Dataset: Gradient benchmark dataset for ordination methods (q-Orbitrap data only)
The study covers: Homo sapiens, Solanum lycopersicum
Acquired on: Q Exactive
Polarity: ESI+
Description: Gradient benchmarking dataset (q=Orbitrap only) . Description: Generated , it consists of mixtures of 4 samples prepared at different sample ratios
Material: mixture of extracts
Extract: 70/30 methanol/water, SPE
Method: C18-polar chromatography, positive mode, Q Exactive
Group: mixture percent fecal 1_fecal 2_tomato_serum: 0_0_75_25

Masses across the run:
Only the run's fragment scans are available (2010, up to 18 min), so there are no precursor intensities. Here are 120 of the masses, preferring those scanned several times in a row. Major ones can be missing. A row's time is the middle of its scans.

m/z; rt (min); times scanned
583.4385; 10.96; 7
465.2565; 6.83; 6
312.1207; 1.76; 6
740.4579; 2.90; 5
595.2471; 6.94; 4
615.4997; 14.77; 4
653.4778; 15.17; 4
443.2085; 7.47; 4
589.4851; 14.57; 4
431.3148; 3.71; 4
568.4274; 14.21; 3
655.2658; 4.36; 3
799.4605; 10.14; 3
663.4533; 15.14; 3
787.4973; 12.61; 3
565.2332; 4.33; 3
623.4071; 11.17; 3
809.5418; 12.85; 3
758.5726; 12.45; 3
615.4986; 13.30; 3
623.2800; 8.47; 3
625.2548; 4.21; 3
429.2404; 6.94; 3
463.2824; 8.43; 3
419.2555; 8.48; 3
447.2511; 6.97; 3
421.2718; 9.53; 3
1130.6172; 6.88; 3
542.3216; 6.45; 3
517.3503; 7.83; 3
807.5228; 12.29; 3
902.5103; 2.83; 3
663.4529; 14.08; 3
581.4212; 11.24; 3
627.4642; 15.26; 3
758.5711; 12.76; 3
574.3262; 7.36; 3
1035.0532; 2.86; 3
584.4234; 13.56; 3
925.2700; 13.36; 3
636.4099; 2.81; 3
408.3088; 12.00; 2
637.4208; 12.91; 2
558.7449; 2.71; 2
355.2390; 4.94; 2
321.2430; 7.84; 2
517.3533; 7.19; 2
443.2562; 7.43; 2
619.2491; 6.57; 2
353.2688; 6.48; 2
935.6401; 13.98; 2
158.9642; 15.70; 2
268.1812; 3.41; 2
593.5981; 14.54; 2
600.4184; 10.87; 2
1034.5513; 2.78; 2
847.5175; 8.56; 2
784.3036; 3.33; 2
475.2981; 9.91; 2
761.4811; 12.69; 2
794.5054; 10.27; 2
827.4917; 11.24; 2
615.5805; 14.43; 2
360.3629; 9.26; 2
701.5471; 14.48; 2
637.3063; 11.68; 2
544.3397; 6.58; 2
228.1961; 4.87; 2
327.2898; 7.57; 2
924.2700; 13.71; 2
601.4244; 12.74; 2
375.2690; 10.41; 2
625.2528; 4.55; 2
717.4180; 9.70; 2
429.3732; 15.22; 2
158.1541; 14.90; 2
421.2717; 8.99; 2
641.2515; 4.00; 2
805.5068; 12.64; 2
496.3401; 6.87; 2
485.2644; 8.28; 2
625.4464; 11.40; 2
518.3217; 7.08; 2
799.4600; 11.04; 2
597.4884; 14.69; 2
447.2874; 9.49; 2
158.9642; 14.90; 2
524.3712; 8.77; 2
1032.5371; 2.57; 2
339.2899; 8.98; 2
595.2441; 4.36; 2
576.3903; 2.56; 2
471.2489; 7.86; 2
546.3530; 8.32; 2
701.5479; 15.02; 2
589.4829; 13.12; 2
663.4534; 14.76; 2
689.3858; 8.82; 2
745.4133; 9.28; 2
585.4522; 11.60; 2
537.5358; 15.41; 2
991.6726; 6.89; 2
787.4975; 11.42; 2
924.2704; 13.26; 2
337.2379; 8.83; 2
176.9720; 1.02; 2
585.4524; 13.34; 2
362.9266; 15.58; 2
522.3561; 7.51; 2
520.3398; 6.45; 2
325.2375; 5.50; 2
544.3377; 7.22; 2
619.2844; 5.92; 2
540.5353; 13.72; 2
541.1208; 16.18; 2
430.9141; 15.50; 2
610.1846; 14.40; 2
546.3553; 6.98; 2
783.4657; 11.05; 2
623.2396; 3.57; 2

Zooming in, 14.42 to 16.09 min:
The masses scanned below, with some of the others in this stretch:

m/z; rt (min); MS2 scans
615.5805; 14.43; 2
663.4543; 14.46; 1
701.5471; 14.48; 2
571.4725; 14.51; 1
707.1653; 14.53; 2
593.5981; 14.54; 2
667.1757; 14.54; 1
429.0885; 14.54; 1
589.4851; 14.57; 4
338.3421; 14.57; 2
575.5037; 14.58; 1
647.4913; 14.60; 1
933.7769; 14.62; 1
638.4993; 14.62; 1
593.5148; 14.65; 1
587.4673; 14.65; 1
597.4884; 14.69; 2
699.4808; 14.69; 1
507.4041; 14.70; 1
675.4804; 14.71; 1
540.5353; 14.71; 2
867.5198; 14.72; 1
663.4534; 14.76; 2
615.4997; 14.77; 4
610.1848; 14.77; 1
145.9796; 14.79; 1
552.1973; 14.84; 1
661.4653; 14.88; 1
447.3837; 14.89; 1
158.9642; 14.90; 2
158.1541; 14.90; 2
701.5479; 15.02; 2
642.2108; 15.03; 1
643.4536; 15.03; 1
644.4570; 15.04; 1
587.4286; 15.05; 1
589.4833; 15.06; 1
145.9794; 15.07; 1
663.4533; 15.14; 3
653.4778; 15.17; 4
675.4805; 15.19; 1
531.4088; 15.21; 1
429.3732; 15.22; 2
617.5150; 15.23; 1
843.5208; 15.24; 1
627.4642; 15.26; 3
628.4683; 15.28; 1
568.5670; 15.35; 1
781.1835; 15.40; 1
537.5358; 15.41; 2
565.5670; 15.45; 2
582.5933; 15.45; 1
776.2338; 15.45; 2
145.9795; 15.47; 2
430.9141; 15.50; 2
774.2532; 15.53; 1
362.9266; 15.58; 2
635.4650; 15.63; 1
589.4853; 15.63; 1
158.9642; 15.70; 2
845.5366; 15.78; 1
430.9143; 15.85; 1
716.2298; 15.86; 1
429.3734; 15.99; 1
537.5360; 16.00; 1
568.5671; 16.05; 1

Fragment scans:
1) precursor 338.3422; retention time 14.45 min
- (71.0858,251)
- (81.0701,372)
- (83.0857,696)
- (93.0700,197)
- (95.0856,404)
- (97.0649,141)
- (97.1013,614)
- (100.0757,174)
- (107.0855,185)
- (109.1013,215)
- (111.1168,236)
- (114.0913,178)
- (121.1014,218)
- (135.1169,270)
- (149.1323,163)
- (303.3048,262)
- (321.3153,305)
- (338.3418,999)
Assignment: Likely formula C22H43NO ([M+H]+, ion C22H44NO+). (p = 0.97). Likely class: Fatty Acyls.
Assigned peaks: 71.0858 C5H11+ | 81.0701 C6H9+ | 83.0857 C6H11+ | 93.0700 C7H9+ | 95.0856 C7H11+ | 97.0649 C6H9O+ | 97.1013 C7H13+ | 100.0757 C5H10NO+ | 107.0855 C8H11+ | 109.1013 C8H13+ | 111.1168 C8H15+ | 114.0913 C6H12NO+ | 135.1169 C10H15+ | 149.1323 C11H17+ | 303.3048 C22H39+ | 321.3153 C22H41O+ | 338.3418 precursor

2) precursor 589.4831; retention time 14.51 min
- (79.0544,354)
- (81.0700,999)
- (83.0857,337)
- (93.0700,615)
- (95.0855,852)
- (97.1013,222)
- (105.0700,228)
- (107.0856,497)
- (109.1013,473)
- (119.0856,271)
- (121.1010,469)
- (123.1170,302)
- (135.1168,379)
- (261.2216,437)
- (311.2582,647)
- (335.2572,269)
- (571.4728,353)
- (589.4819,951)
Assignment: Likely formula C37H64O5 ([M+H]+, ion C37H65O5+). (p = 0.95). Likely class: Glycerolipids.
Assigned peaks: 79.0544 C6H7+ | 81.0700 C6H9+ | 83.0857 C6H11+ | 93.0700 C7H9+ | 95.0855 C7H11+ | 97.1013 C7H13+ | 105.0700 C8H9+ | 107.0856 C8H11+ | 109.1013 C8H13+ | 119.0856 C9H11+ | 123.1170 C9H15+ | 135.1168 C10H15+ | 261.2216 C18H29O+ | 311.2582 C19H35O3+ | 335.2572 C21H35O3+ | 571.4728 C37H63O4+ | 589.4819 precursor

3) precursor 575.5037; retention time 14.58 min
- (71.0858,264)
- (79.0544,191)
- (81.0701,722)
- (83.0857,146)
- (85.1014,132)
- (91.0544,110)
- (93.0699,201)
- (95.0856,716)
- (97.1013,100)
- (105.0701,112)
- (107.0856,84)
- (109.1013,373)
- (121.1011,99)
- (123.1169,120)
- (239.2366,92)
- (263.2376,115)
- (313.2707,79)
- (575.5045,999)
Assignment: The ion is C37H67O4+. (p = 1.00). Likely class: Glycerolipids.
Assigned peaks: 71.0858 C5H11+ | 79.0544 C6H7+ | 81.0701 C6H9+ | 83.0857 C6H11+ | 85.1014 C6H13+ | 91.0544 C7H7+ | 93.0699 C7H9+ | 95.0856 C7H11+ | 97.1013 C7H13+ | 105.0701 C8H9+ | 107.0856 C8H11+ | 109.1013 C8H13+ | 123.1169 C9H15+ | 239.2366 C16H31O+ | 263.2376 C18H31O+ | 575.5045 precursor

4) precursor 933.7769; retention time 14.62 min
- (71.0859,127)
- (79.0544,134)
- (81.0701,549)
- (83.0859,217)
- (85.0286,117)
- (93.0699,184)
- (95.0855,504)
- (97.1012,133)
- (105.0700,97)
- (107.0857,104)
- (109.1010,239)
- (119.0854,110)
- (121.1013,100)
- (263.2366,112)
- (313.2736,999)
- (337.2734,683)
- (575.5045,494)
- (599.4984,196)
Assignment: Tentative composition C57H105O9+.
Assigned peaks: 71.0859 C5H11+ | 79.0544 C6H7+ | 81.0701 C6H9+ | 83.0859 C6H11+ | 85.0286 C4H5O2+ | 93.0699 C7H9+ | 95.0855 C7H11+ | 97.1012 C7H13+ | 105.0700 C8H9+ | 107.0857 C8H11+ | 109.1010 C8H13+ | 119.0854 C9H11+ | 263.2366 C18H31O+ | 313.2736 C19H37O3+ | 337.2734 C21H37O3+ | 575.5045 C37H67O4+

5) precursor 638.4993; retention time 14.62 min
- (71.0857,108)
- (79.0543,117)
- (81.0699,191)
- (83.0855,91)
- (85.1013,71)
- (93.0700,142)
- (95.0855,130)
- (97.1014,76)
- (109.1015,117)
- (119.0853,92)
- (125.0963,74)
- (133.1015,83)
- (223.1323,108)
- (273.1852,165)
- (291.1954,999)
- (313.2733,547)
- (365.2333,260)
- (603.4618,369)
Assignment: Tentative composition C37H68NO7+.
Assigned peaks: 71.0857 C5H11+ | 79.0543 C6H7+ | 81.0699 C6H9+ | 83.0855 C6H11+ | 85.1013 C6H13+ | 93.0700 C7H9+ | 95.0855 C7H11+ | 97.1014 C7H13+ | 109.1015 C8H13+ | 119.0853 C9H11+ | 125.0963 C8H13O+ | 133.1015 C10H13+ | 223.1323 C13H19O3+ | 273.1852 C18H25O2+ | 291.1954 C18H27O3+ | 313.2733 C19H37O3+ | 365.2333 C21H33O5+ | 603.4618 C37H63O6+

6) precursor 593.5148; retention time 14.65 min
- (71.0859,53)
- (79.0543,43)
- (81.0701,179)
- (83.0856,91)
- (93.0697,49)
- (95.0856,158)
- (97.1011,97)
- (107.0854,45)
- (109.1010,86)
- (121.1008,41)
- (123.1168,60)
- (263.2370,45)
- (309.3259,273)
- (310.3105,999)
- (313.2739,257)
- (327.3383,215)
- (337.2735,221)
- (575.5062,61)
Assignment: Tentative composition C37H69O5+. Some main peaks are unassigned, so the spectrum may be mixed.

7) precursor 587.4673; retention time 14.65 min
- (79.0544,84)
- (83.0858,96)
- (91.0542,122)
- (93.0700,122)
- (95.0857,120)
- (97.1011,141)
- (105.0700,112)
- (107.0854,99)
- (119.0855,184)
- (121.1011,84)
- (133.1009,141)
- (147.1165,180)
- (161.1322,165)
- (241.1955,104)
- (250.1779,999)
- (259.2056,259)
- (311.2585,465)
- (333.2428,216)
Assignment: The ion is C37H63O5+. (p = 1.00).
Assigned peaks: 79.0544 C6H7+ | 83.0858 C6H11+ | 91.0542 C7H7+ | 93.0700 C7H9+ | 95.0857 C7H11+ | 97.1011 C7H13+ | 105.0700 C8H9+ | 107.0854 C8H11+ | 119.0855 C9H11+ | 133.1009 C10H13+ | 147.1165 C11H15+ | 161.1322 C12H17+ | 241.1955 C18H25+ | 259.2056 C18H27O+ | 311.2585 C19H35O3+ | 333.2428 C21H33O3+

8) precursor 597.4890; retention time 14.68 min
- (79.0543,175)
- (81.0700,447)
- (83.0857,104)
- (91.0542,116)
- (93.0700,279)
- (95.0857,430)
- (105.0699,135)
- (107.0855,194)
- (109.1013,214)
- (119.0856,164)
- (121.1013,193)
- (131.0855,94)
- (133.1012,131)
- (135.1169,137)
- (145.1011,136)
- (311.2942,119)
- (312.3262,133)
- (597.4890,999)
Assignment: The ion is C39H65O4+. (p = 1.00). Likely class: Glycerolipids.
Assigned peaks: 79.0543 C6H7+ | 81.0700 C6H9+ | 83.0857 C6H11+ | 91.0542 C7H7+ | 93.0700 C7H9+ | 95.0857 C7H11+ | 105.0699 C8H9+ | 107.0855 C8H11+ | 109.1013 C8H13+ | 119.0856 C9H11+ | 131.0855 C10H11+ | 133.1012 C10H13+ | 135.1169 C10H15+ | 145.1011 C11H13+ | 311.2942 C20H39O2+ | 597.4890 precursor

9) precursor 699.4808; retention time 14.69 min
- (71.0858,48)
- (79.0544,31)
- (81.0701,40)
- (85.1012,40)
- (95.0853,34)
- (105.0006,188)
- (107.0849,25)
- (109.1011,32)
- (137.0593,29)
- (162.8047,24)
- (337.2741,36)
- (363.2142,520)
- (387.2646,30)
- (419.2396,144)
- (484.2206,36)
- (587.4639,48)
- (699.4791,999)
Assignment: Tentative composition C40H68NaO8+. (p = 0.73).
Assigned peaks: 71.0858 C5H11+ | 79.0544 C6H7+ | 81.0701 C6H9+ | 85.1012 C6H13+ | 95.0853 C7H11+ | 107.0849 C8H11+ | 109.1011 C8H13+ | 137.0593 C8H9O2+ | 337.2741 C21H37O3+ | 363.2142 C19H32NaO5+ | 419.2396 C22H36NaO6+ | 587.4639 C35H64NaO5+ | 699.4791 precursor

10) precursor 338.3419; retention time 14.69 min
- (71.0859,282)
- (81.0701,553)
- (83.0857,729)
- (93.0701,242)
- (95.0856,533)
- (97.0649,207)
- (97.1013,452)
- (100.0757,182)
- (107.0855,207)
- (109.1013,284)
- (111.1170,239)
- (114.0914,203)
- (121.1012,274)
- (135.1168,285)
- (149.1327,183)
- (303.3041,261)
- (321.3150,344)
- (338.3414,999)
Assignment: Likely formula C22H43NO ([M+H]+, ion C22H44NO+). (p = 0.96). Likely class: Fatty Acyls.
Assigned peaks: 71.0859 C5H11+ | 81.0701 C6H9+ | 83.0857 C6H11+ | 93.0701 C7H9+ | 95.0856 C7H11+ | 97.0649 C6H9O+ | 97.1013 C7H13+ | 100.0757 C5H10NO+ | 107.0855 C8H11+ | 109.1013 C8H13+ | 111.1170 C8H15+ | 114.0914 C6H12NO+ | 135.1168 C10H15+ | 149.1327 C11H17+ | 303.3041 C22H39+ | 321.3150 C22H41O+ | 338.3414 precursor

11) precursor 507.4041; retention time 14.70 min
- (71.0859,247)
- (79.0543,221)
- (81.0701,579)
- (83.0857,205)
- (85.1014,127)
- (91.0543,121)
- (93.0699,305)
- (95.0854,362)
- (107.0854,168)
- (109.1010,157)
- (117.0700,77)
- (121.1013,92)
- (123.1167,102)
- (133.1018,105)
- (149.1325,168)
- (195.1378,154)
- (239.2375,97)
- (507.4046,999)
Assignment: Tentative composition C31H55O5+.
Assigned peaks: 71.0859 C5H11+ | 79.0543 C6H7+ | 81.0701 C6H9+ | 83.0857 C6H11+ | 85.1014 C6H13+ | 91.0543 C7H7+ | 93.0699 C7H9+ | 95.0854 C7H11+ | 107.0854 C8H11+ | 109.1010 C8H13+ | 117.0700 C9H9+ | 123.1167 C9H15+ | 133.1018 C10H13+ | 149.1325 C11H17+ | 195.1378 C12H19O2+ | 239.2375 C16H31O+ | 507.4046 precursor

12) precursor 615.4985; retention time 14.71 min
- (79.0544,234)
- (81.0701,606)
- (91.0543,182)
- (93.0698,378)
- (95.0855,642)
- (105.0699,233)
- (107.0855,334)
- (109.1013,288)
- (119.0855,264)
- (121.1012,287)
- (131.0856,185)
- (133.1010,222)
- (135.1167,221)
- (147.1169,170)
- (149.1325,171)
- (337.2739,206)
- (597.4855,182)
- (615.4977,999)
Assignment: The ion is C39H67O5+. (p = 0.99). Likely class: Glycerolipids.
Assigned peaks: 79.0544 C6H7+ | 81.0701 C6H9+ | 91.0543 C7H7+ | 93.0698 C7H9+ | 95.0855 C7H11+ | 105.0699 C8H9+ | 107.0855 C8H11+ | 109.1013 C8H13+ | 119.0855 C9H11+ | 131.0856 C10H11+ | 133.1010 C10H13+ | 135.1167 C10H15+ | 147.1169 C11H15+ | 149.1325 C11H17+ | 337.2739 C21H37O3+ | 615.4977 precursor

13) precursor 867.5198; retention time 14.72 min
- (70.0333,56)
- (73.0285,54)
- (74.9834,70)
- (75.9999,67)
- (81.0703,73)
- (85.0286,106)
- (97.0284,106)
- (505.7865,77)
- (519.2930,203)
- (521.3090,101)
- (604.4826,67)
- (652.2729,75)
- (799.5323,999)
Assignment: By mass alone: 97.0284 C5H5O2+, 85.0286 C4H5O2+, 81.0703 C6H9+, 73.0285 C3H5O2+.

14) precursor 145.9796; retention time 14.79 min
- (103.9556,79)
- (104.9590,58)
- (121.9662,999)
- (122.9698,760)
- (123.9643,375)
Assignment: Reads as inorganic or metal-containing ion. (p = 0.80)

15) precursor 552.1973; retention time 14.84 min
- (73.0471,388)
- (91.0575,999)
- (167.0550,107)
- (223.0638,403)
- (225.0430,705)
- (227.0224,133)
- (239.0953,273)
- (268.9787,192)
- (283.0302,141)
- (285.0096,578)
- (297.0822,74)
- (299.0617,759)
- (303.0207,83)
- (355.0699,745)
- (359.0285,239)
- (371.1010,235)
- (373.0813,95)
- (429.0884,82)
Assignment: Reads as siloxane background ion. (p = 0.95)

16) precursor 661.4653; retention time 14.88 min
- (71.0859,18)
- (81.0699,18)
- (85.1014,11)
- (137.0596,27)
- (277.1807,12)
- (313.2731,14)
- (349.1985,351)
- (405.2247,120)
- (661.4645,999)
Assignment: Likely formula C37H66O8 ([M+Na]+, ion C37H66NaO8+). (p = 0.99). Likely class: Fatty Acyls.
Chance of each structure for C37H66O8 [M+Na]+: 0.16 CCCCCC(O)C=CC1C(O)CC(O)C1CC=CCC(=O)OCC(O)COC(=O)CCCCCCCCCCCCC(C)C | 0.09 CCCCCCCCCCCCCCCC(=O)OCC(O)COC(=O)CC=CCC1C(O)CC(O)C1C=CC(O)CCCCC | 0.03 CCCCCC(O)C=CC1C(O)CC(O)C1CC=CCC(=O)OC(CO)COC(=O)CCCCCCCCCCCCC(C)C | 0.03 CCCCCCCCCCCCCCCC(=O)OCC(CO)OC(=O)CC=CCC1C(O)CC(O)C1C=CC(O)CCCCC | 0.69 something else
Assigned peaks: 71.0859 C5H11+ | 81.0699 C6H9+ | 137.0596 C8H9O2+ | 313.2731 C19H37O3+ | 349.1985 C18H30NaO5+ | 405.2247 C21H34NaO6+ | 661.4645 precursor

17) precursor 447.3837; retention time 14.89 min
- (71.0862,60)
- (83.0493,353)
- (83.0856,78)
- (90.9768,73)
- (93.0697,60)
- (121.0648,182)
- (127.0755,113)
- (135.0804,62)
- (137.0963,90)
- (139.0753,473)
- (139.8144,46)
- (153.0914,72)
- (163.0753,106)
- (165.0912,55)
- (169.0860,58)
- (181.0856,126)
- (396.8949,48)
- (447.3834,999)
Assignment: Likely formula C29H50O3 ([M+H]+, ion C29H51O3+). (p = 0.95).
Chance of each structure for C29H50O3 [M+H]+: 0.18 CC1=C(C)C(=O)C2(CCC(C)CCCC(C)CCCC(C)CCCC(C)C)OC2(C)C1=O | 0.12 CC1=C(C)C2=C(CCC(C)(CCCC(C)CCCC(C)CCCC(C)C)O2)C(C)(O)C1=O | 0.07 CC1=C(C)C(C)(O)C(=O)C2=C1OC(C)(CCCC(C)CCCC(C)CCCC(C)C)CC2 | 0.63 something else
Assigned peaks: 71.0862 C5H11+ | 83.0493 C5H7O+ | 83.0856 C6H11+ | 93.0697 C7H9+ | 121.0648 C8H9O+ | 127.0755 C7H11O2+ | 135.0804 C9H11O+ | 137.0963 C9H13O+ | 139.0753 C8H11O2+ | 153.0914 C9H13O2+ | 163.0753 C10H11O2+ | 165.0912 C10H13O2+ | 169.0860 C9H13O3+ | 181.0856 C10H13O3+ | 447.3834 precursor

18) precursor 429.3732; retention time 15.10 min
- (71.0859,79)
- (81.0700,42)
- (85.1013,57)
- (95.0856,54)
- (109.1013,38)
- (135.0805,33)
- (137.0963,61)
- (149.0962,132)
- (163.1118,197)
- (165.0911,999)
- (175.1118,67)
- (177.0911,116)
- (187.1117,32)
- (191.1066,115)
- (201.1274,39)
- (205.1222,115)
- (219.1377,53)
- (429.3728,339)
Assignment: The ion is C29H49O2+. (p = 0.96). Likely class: Prenol lipids.
Assigned peaks: 71.0859 C5H11+ | 81.0700 C6H9+ | 85.1013 C6H13+ | 95.0856 C7H11+ | 137.0963 C9H13O+ | 149.0962 C10H13O+ | 163.1118 C11H15O+ | 165.0911 C10H13O2+ | 175.1118 C12H15O+ | 177.0911 C11H13O2+ | 191.1066 C12H15O2+ | 205.1222 C13H17O2+ | 219.1377 C14H19O2+ | 429.3728 precursor

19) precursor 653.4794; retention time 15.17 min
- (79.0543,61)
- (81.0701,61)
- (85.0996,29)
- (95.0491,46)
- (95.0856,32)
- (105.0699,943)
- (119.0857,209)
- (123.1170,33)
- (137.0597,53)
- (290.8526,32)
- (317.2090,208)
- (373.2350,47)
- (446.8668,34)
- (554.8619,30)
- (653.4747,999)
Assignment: By mass alone: 137.0597 C8H9O2+, 119.0857 C9H11+, 105.0699 C8H9+, 81.0701 C6H9+, 79.0543 C6H7+. Ranked ion formulas (unconfirmed): C42H61N4O2+, score 0.20.

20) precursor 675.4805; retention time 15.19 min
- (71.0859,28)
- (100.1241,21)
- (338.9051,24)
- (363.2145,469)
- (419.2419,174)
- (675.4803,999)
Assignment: Tentative composition C38H68NaO8+. (p = 0.72).
Chance of each structure for C38H68O8 [M+Na]+: 0.33 CCCCCCCCCCCCCCCC(=O)OCC(O)C1OC(=O)C(OC(=O)CCCCCCCCCCCCCCC)=C1O | 0.09 CCCCCCCCCCCCCCCC(=O)OCC(OC(=O)CCCCCCCCCCCCCCC)C1OC(=O)C(O)=C1O | 0.04 CCCCCCCCCCCCCCCC(=O)OC1=C(O)C(=O)OC1C(CO)OC(=O)CCCCCCCCCCCCCCC | 0.54 something else
Assigned peaks: 71.0859 C5H11+ | 363.2145 C19H32NaO5+ | 419.2419 C22H36NaO6+ | 675.4803 precursor

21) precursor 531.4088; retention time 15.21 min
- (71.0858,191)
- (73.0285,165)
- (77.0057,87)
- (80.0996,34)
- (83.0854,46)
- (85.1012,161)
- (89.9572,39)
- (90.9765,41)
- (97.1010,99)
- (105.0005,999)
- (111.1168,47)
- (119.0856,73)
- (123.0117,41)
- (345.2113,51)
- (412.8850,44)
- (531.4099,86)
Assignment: Likely CCCCCCCCCCCCOC(=O)CCSCCC(=O)OCCCCCCC(O)CCCCC or a close isomer (C30H58O5S, [M+H]+). (p = 0.84). Likely class: Carboxylic acids and derivatives.
Assigned peaks: 71.0858 C5H11+ | 73.0285 C3H5O2+ | 77.0057 C2H5OS+ | 83.0854 C6H11+ | 85.1012 C6H13+ | 97.1010 C7H13+ | 105.0005 C3H5O2S+ | 111.1168 C8H15+ | 119.0856 C9H11+ | 123.0117 C3H7O3S+ | 531.4099 precursor

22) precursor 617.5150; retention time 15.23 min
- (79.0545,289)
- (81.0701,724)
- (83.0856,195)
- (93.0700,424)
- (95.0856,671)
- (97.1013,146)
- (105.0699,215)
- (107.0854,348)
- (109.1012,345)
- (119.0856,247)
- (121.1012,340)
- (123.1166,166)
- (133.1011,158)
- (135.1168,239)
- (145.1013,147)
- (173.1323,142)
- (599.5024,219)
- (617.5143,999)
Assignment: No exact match. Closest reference: DG 36:6 ([M+H]+ 613.4827), shifted by +4.0313 (+H4). That gives C39H68O5 ([M+H]+). Most simply four more hydrogens, position undetermined. Treat the relationship as a lead only.
Assigned peaks: 79.0545 C6H7+ | 81.0701 C6H9+ | 83.0856 C6H11+ | 93.0700 C7H9+ | 95.0856 C7H11+ | 97.1013 C7H13+ | 105.0699 C8H9+ | 107.0854 C8H11+ | 109.1012 C8H13+ | 119.0856 C9H11+ | 123.1166 C9H15+ | 133.1011 C10H13+ | 135.1168 C10H15+ | 145.1013 C11H13+ | 173.1323 C13H17+ | 617.5143 precursor

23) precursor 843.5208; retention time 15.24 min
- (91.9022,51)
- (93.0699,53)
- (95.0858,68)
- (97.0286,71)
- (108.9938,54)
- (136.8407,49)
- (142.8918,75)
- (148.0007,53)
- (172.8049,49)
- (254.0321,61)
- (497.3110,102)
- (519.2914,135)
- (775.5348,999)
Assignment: By mass alone: 97.0286 C5H5O2+, 95.0858 C7H11+, 93.0699 C7H9+.

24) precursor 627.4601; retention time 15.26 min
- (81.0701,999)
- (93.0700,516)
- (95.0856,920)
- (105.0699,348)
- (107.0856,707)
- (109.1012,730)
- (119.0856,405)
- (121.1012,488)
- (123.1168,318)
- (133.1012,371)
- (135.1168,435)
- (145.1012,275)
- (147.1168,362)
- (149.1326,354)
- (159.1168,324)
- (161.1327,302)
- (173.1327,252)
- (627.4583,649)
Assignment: Tentative composition C37H64NaO6+.
Assigned peaks: 81.0701 C6H9+ | 93.0700 C7H9+ | 95.0856 C7H11+ | 105.0699 C8H9+ | 107.0856 C8H11+ | 109.1012 C8H13+ | 119.0856 C9H11+ | 123.1168 C9H15+ | 133.1012 C10H13+ | 135.1168 C10H15+ | 145.1012 C11H13+ | 147.1168 C11H15+ | 149.1326 C11H17+ | 159.1168 C12H15+ | 161.1327 C12H17+ | 173.1327 C13H17+ | 627.4583 precursor

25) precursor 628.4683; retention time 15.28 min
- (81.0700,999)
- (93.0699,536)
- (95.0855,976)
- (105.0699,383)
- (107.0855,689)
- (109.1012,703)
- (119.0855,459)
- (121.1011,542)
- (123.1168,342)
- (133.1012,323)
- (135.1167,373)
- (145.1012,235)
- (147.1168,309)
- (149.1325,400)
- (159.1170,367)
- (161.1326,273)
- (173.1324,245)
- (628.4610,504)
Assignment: By mass alone: 173.1324 C13H17+, 161.1326 C12H17+, 159.1170 C12H15+, 149.1325 C11H17+, 147.1168 C11H15+, 145.1012 C11H13+, 135.1167 C10H15+, 133.1012 C10H13+, 123.1168 C9H15+, 119.0855 C9H11+, 109.1012 C8H13+, 107.0855 C8H11+, 105.0699 C8H9+, 95.0855 C7H11+, 93.0699 C7H9+, 81.0700 C6H9+. Ranked ion formulas (unconfirmed): C37H62N3O5+, score 0.44.

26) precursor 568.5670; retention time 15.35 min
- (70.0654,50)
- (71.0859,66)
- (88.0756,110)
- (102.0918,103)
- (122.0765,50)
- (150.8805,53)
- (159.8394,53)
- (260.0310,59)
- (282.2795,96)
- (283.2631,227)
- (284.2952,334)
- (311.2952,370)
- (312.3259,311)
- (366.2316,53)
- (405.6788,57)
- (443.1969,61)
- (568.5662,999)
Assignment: The ion is C36H74NO3+. (p = 0.99). Likely class: Fatty Acyls.
Assigned peaks: 71.0859 C5H11+ | 282.2795 C18H36NO+ | 283.2631 C18H35O2+ | 284.2952 C18H38NO+ | 311.2952 C20H39O2+ | 312.3259 C20H42NO+ | 568.5662 precursor

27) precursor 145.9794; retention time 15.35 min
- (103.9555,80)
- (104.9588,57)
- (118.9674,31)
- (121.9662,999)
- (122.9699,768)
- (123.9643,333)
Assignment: Reads as inorganic or metal-containing ion. (p = 0.80)

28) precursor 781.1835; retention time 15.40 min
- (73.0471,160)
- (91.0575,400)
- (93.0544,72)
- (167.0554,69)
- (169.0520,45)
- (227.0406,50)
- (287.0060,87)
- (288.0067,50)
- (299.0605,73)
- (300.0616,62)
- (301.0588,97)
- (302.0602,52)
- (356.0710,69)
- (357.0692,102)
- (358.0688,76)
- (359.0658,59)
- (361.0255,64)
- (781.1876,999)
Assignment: By mass alone: 93.0544 C3H9O3+.

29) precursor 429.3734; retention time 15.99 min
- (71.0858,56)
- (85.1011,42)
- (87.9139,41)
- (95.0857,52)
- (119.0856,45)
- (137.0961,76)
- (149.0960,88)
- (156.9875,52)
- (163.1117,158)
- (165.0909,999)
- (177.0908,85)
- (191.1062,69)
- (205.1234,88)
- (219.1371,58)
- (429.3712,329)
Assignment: The ion is C29H49O2+. (p = 0.98). Likely class: Prenol lipids.
Assigned peaks: 71.0858 C5H11+ | 85.1011 C6H13+ | 95.0857 C7H11+ | 119.0856 C9H11+ | 137.0961 C9H13O+ | 149.0960 C10H13O+ | 163.1117 C11H15O+ | 165.0909 C10H13O2+ | 177.0908 C11H13O2+ | 191.1062 C12H15O2+ | 219.1371 C14H19O2+ | 429.3712 precursor

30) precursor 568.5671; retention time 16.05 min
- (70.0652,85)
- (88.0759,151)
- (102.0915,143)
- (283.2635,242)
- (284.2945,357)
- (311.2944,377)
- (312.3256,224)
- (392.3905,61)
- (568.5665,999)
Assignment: The ion is C36H74NO3+. (p = 0.99). Likely class: Fatty Acyls.
Assigned peaks: 283.2635 C18H35O2+ | 284.2945 C18H38NO+ | 311.2944 C20H39O2+ | 312.3256 C20H42NO+ | 568.5665 precursor

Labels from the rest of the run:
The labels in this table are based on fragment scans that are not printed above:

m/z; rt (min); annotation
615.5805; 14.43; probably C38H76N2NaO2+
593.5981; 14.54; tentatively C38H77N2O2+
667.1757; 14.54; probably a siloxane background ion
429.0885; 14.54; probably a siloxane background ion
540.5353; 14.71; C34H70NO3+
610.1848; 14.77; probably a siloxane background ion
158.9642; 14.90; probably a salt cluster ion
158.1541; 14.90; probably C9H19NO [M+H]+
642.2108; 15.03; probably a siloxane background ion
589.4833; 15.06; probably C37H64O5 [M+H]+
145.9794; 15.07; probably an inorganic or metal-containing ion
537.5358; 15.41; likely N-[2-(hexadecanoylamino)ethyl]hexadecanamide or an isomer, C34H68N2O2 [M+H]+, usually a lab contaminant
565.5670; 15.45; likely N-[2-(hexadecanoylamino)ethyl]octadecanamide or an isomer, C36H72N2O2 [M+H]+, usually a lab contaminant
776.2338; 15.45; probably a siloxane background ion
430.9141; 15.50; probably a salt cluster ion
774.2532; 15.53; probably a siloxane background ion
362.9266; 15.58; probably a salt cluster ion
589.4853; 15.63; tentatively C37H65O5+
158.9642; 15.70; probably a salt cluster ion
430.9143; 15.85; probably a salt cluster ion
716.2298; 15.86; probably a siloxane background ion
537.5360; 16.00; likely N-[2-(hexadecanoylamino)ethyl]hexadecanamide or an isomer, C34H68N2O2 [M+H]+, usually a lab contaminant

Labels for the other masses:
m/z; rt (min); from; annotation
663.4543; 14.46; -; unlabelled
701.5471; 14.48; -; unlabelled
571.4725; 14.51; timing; probably [M+H-H2O]+ of the molecule that gives 589.4851 (C37H64O5)
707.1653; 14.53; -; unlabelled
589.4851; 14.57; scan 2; probably C37H64O5 [M+H]+
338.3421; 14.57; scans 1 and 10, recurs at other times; probably C22H43NO [M+H]+ (perhaps background, or a peak's tail)
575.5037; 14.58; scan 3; C37H67O4+
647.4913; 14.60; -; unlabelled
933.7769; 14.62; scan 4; tentatively C57H105O9+
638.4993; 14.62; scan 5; tentatively C37H68NO7+
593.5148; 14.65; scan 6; tentatively C37H69O5+ (the spectrum may be mixed)
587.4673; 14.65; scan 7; C37H63O5+
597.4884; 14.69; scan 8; C39H65O4+
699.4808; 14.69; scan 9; tentatively C40H68NaO8+
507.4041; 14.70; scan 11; tentatively C31H55O5+
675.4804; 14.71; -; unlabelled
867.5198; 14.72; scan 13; unlabelled
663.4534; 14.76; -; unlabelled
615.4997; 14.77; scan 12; C39H67O5+
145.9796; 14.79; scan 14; probably an inorganic or metal-containing ion
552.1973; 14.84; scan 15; probably a siloxane background ion
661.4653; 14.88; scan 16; probably C37H66O8 [M+Na]+
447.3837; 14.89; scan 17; probably C29H50O3 [M+H]+
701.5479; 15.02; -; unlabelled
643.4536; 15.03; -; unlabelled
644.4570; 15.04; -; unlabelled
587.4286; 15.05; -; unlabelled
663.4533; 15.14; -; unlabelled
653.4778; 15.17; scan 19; unlabelled
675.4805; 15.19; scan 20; tentatively C38H68NaO8+
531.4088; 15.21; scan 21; likely CCCCCCCCCCCCOC(=O)CCSCCC(=O)OCCCCCCC(O)CCCCC or an isomer, C30H58O5S [M+H]+, usually a lab contaminant
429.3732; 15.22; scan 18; C29H49O2+
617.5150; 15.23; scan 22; probably C39H68O5 [M+H]+
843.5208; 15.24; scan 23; unlabelled
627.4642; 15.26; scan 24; tentatively C37H64NaO6+
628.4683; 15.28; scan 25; unlabelled
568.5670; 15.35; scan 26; C36H74NO3+
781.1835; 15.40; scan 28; unlabelled
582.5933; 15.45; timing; probably [M+NH4]+ of the molecule that gives 565.5670 (likely N-[2-(hexadecanoylamino)ethyl]octadecanamide or an isomer), usually a lab contaminant
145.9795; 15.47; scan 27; probably an inorganic or metal-containing ion
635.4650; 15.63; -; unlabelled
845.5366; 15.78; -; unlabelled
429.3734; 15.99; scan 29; C29H49O2+
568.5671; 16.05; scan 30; C36H74NO3+

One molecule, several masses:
- At 14.57 min, 2 masses probably come from one molecule, C37H64O5: 589.4851 [M+H]+ and 571.4725 [M+H-H2O]+.
- At 15.45 min, 2 masses probably come from one molecule, likely N-[2-(hexadecanoylamino)ethyl]octadecanamide or an isomer (C36H72N2O2), usually a lab contaminant: 565.5670 [M+H]+ and 582.5933 [M+NH4]+.